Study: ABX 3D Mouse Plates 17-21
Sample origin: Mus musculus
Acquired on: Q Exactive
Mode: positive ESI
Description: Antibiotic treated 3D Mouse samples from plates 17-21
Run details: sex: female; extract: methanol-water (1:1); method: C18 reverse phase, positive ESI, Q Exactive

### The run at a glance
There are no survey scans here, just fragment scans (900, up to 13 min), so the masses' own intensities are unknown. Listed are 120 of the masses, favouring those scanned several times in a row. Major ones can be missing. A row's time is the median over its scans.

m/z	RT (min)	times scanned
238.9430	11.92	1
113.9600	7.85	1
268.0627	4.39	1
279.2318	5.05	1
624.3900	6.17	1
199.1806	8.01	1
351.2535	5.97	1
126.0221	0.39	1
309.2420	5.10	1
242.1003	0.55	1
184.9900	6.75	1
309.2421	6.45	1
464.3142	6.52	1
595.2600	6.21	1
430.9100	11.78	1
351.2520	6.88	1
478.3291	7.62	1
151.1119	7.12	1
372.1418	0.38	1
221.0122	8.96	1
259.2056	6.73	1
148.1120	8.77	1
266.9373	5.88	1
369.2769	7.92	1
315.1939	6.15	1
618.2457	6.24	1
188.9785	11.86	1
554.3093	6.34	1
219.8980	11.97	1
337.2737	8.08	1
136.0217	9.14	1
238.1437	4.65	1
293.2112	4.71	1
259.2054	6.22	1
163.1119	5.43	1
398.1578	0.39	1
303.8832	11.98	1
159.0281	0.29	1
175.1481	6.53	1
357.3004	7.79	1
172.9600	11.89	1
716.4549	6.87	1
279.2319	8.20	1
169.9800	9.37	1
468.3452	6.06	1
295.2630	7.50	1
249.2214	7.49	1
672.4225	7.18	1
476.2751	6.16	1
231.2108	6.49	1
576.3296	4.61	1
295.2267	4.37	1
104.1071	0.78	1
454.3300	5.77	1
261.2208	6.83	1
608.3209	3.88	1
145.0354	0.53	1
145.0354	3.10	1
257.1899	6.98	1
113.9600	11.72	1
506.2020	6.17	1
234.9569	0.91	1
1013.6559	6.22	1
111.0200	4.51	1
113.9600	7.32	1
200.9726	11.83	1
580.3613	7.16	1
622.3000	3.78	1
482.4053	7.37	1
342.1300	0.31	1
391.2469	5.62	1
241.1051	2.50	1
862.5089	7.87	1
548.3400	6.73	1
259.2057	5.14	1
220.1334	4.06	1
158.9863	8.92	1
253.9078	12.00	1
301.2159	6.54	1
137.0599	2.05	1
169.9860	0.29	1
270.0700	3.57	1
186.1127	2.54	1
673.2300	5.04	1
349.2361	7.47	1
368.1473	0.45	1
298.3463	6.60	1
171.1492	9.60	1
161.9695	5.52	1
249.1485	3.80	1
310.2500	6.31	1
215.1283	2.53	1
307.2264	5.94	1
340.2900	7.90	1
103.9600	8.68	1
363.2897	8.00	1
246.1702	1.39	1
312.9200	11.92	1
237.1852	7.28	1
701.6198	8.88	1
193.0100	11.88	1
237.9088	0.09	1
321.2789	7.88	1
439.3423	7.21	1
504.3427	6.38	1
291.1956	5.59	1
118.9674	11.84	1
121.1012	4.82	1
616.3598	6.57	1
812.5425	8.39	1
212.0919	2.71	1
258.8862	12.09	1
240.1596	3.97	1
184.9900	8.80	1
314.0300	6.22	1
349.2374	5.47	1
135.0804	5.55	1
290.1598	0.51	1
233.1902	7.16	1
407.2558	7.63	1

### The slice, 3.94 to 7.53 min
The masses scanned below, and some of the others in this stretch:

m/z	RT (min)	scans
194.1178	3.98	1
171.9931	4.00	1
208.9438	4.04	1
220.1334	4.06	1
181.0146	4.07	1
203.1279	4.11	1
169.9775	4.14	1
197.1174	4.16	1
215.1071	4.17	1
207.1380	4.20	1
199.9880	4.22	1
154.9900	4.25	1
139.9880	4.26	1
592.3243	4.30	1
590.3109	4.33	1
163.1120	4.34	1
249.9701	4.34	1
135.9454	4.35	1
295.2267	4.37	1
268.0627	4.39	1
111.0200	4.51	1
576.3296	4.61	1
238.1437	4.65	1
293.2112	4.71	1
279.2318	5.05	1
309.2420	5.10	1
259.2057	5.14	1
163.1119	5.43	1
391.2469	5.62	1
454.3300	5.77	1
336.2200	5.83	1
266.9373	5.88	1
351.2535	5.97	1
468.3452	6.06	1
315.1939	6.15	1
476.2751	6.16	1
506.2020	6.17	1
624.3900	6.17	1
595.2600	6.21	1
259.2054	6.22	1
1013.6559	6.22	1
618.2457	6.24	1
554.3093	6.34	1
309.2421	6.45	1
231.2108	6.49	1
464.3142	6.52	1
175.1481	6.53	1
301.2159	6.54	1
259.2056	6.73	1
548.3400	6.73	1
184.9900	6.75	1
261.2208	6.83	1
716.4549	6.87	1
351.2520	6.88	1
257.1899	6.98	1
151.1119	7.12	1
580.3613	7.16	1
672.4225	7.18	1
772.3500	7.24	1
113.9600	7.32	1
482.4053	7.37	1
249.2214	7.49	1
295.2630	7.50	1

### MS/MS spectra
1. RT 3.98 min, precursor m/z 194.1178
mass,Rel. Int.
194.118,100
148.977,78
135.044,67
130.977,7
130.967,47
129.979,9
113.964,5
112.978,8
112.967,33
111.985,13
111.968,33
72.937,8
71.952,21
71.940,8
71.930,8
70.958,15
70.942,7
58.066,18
Ion formula C11H16NO2+; adduct and structure open. Some main peaks are unassigned, so the spectrum may be mixed.

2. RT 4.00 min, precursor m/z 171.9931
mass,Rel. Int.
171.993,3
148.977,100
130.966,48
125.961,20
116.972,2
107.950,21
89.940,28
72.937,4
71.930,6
Likely inorganic or metal-containing ion. Confidence 0.80.

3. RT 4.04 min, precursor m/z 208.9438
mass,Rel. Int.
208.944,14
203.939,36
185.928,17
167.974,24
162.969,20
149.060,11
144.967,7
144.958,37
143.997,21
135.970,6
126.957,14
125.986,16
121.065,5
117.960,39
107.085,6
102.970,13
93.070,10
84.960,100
Likely inorganic or metal-containing ion. Confidence 0.80.

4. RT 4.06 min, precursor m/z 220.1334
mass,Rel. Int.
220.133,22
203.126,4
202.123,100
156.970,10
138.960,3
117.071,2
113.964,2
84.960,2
Likely formula C13H17NO2 ([M+H]+, ion C13H18NO2+). Confidence 0.81.
Peak formulas, by exact mass: m/z 202.123 C13H16NO+ (loss of H2O) | m/z 220.133 precursor
Possible structures for C13H17NO2 [M+H]+ (probability): 3-hydroxyimino-2,2,5,7-tetramethyl-1H-inden-4-ol, Cc1cc(C)c2c(c1O)C(=NO)C(C)(C)C2 0.16 | other 0.84

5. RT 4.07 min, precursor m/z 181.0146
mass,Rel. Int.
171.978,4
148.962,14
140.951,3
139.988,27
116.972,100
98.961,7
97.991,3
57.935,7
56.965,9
Likely inorganic or metal-containing ion. Confidence 0.80.

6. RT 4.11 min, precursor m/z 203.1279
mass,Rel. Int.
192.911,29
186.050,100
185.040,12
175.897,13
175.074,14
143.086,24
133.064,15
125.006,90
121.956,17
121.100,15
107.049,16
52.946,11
Ion formula probably C10H19O4+. This scan alone may not settle the call.

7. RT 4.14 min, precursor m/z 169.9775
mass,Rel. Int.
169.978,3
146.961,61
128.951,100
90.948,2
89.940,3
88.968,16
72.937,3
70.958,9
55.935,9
Likely inorganic or metal-containing ion. Confidence 0.80.

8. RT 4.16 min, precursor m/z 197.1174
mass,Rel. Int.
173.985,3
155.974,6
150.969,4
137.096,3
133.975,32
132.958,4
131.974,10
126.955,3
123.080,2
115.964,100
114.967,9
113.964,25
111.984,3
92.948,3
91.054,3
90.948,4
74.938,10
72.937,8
Likely inorganic or metal-containing ion. Confidence 0.80.

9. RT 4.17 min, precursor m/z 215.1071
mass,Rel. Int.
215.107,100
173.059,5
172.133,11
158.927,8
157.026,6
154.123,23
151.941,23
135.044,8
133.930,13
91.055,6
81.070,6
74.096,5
Ion formula C14H15O2+; adduct and structure open. This scan alone may not settle the call.

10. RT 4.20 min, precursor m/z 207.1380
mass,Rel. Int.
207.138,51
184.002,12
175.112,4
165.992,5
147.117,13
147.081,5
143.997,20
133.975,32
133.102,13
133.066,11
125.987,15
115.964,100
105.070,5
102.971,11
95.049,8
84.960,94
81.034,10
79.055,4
Ion formula probably C13H19O2+. This scan alone may not settle the call. Some main peaks are unassigned, so the spectrum may be mixed.

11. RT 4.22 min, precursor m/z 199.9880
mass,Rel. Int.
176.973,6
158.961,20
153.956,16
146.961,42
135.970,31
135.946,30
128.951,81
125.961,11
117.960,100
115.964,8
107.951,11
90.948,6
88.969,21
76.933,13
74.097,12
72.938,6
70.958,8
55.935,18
Likely inorganic or metal-containing ion. Confidence 0.80.

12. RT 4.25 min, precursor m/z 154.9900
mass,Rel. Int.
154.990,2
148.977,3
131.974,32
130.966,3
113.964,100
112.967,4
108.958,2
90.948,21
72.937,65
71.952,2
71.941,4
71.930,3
Likely inorganic or metal-containing ion. Confidence 0.80.

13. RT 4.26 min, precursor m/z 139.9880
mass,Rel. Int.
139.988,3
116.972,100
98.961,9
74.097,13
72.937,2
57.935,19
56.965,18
Likely inorganic or metal-containing ion. Confidence 0.80.

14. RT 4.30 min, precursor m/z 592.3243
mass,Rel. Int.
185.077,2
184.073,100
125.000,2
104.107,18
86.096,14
Tentatively 2-(prostaglandin H2)-glycero-3-phosphocholine, CCCCCC(O)C=CC1C2CC(OO2)C1CC=CCCCC(=O)OC(CO)COP(=O)([O-])OCC[N+](C)(C)C or a related isomer (C28H50NO10P, [M+H]+). Confidence 0.51.
Peak formulas, by exact mass: m/z 86.096 C5H12N+ | m/z 104.107 C5H14NO+ | m/z 184.073 C5H15NO4P+
Possible structures for C28H50NO10P [M+H]+ (probability): 2-(prostaglandin H2)-glycero-3-phosphocholine, CCCCCC(O)C=CC1C2CC(OO2)C1CC=CCCCC(=O)OC(CO)COP(=O)([O-])OCC[N+](C)(C)C 0.16 | 2-(prostaglandin E2)-glycero-3-phosphocholine, CCCCCC(O)C=CC1C(O)CC(=O)C1CC=CCCCC(=O)OC(CO)COP(=O)([O-])OCC[N+](C)(C)C 0.12 | other 0.72

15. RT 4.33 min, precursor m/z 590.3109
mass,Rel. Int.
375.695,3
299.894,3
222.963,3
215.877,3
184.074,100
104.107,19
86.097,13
Ion formula probably C28H49NO10P+. Confidence 0.75.
Peak formulas, by exact mass: m/z 86.097 C5H12N+ | m/z 104.107 C5H14NO+ | m/z 184.074 C5H15NO4P+

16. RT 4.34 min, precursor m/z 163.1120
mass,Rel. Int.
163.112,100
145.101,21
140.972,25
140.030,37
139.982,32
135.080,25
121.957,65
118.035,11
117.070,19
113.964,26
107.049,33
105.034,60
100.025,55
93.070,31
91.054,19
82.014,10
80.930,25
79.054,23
Ion formula C11H15O+; adduct and structure open.

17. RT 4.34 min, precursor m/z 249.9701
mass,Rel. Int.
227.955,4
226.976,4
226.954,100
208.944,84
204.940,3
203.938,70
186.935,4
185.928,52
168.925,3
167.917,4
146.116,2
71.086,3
Likely inorganic or metal-containing ion. Confidence 0.80.

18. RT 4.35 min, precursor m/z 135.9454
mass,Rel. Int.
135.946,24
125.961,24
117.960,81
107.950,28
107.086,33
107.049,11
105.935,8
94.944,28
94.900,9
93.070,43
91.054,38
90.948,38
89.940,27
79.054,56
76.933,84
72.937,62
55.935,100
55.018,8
Likely inorganic or metal-containing ion. Confidence 0.80.

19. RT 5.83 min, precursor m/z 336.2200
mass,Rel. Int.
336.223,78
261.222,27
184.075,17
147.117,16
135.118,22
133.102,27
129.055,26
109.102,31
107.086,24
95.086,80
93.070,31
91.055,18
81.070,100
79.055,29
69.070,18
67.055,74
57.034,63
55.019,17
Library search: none. No confident formula. By mass alone: 147.117 C11H15+, 133.102 C10H13+, 129.055 C6H9O3+, 109.102 C8H13+, 107.086 C8H11+, 95.086 C7H11+, 93.070 C7H9+, 91.055 C7H7+, 81.070 C6H9+, 79.055 C6H7+, 69.070 C5H9+, 57.034 C3H5O+.

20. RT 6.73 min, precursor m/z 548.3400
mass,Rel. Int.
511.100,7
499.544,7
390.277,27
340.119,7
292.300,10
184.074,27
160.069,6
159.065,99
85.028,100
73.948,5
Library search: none. No confident formula. By mass alone: 159.065 C7H11O4+, 85.028 C4H5O2+.

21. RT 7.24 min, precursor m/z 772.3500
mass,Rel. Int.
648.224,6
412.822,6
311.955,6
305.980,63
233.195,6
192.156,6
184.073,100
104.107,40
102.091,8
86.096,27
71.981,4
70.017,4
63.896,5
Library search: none. No confident formula. By mass alone: 104.107 C5H14NO+, 86.096 C5H12N+.

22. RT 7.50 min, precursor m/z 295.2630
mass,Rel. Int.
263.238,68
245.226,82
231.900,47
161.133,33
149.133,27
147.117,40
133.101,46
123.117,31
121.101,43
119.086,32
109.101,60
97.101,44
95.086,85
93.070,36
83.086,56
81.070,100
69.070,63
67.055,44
A weak lead: FA 18:1;O methyl ester, C19H36O3, [M+H-H2O]+. Confidence 0.65.
Peak formulas, by exact mass: m/z 67.055 C5H7+ | m/z 69.070 C5H9+ | m/z 81.070 C6H9+ | m/z 83.086 C6H11+ | m/z 93.070 C7H9+ | m/z 95.086 C7H11+ | m/z 97.101 C7H13+ | m/z 109.101 C8H13+ | m/z 119.086 C9H11+ | m/z 121.101 C9H13+ | m/z 123.117 C9H15+ | m/z 133.101 C10H13+ | m/z 147.117 C11H15+ | m/z 149.133 C11H17+ | m/z 161.133 C12H17+ | m/z 245.226 C18H29+ | m/z 263.238 C18H31O+ (loss of CH4O)

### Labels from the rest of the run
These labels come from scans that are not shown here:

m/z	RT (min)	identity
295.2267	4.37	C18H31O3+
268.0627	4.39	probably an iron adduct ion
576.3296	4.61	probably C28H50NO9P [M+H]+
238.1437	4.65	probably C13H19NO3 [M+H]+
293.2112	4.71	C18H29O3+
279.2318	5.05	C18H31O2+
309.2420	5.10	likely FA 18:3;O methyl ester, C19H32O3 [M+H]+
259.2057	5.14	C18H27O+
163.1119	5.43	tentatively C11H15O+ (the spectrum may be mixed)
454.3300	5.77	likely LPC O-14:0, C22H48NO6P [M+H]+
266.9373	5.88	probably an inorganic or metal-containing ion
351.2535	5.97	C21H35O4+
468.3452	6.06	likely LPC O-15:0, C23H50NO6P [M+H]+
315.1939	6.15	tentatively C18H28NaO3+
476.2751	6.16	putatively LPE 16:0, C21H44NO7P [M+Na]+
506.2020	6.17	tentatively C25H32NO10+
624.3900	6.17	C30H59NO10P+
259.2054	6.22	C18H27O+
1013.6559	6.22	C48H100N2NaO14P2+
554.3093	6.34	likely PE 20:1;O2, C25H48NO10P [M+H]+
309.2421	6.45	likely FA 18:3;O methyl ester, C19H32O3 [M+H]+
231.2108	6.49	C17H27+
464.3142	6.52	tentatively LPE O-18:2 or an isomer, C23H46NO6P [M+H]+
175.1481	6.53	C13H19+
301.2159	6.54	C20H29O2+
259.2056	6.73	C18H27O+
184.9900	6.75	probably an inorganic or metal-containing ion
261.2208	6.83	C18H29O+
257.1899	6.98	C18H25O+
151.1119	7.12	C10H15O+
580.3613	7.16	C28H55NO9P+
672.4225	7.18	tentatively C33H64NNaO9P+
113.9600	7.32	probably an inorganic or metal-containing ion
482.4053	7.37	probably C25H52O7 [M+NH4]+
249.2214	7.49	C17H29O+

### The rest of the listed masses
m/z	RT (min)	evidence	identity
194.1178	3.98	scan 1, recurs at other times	probably C11H16NO2+ (the spectrum may be mixed) (perhaps background, or a peak's tail)
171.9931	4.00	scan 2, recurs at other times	probably an inorganic or metal-containing ion (perhaps background, or a peak's tail)
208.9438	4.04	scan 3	probably an inorganic or metal-containing ion
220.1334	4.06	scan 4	probably C13H17NO2 [M+H]+
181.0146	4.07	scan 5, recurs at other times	probably an inorganic or metal-containing ion (perhaps background, or a peak's tail)
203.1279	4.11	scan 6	tentatively C10H19O4+
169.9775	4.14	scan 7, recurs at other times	probably an inorganic or metal-containing ion (perhaps background, or a peak's tail)
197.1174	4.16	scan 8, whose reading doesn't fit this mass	no label
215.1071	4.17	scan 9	probably C14H15O2+
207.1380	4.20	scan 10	tentatively C13H19O2+ (the spectrum may be mixed)
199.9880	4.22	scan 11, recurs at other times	probably an inorganic or metal-containing ion (perhaps background, or a peak's tail)
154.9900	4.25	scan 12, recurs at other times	probably an inorganic or metal-containing ion (perhaps background, or a peak's tail)
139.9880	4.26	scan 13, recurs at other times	probably an inorganic or metal-containing ion (perhaps background, or a peak's tail)
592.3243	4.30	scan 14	tentatively 2-(prostaglandin H2)-glycero-3-phosphocholine or an isomer, C28H50NO10P [M+H]+
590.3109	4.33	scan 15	tentatively C28H49NO10P+
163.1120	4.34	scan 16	probably C11H15O+
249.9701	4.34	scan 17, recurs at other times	probably an inorganic or metal-containing ion (perhaps background, or a peak's tail)
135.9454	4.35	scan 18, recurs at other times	probably an inorganic or metal-containing ion (perhaps background, or a peak's tail)
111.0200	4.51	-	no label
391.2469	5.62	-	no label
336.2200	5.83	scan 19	no label
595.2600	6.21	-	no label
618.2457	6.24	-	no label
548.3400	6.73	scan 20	no label
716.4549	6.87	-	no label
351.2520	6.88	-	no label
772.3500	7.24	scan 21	no label
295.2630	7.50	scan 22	tentatively FA 18:1;O methyl ester, C19H36O3 [M+H-H2O]+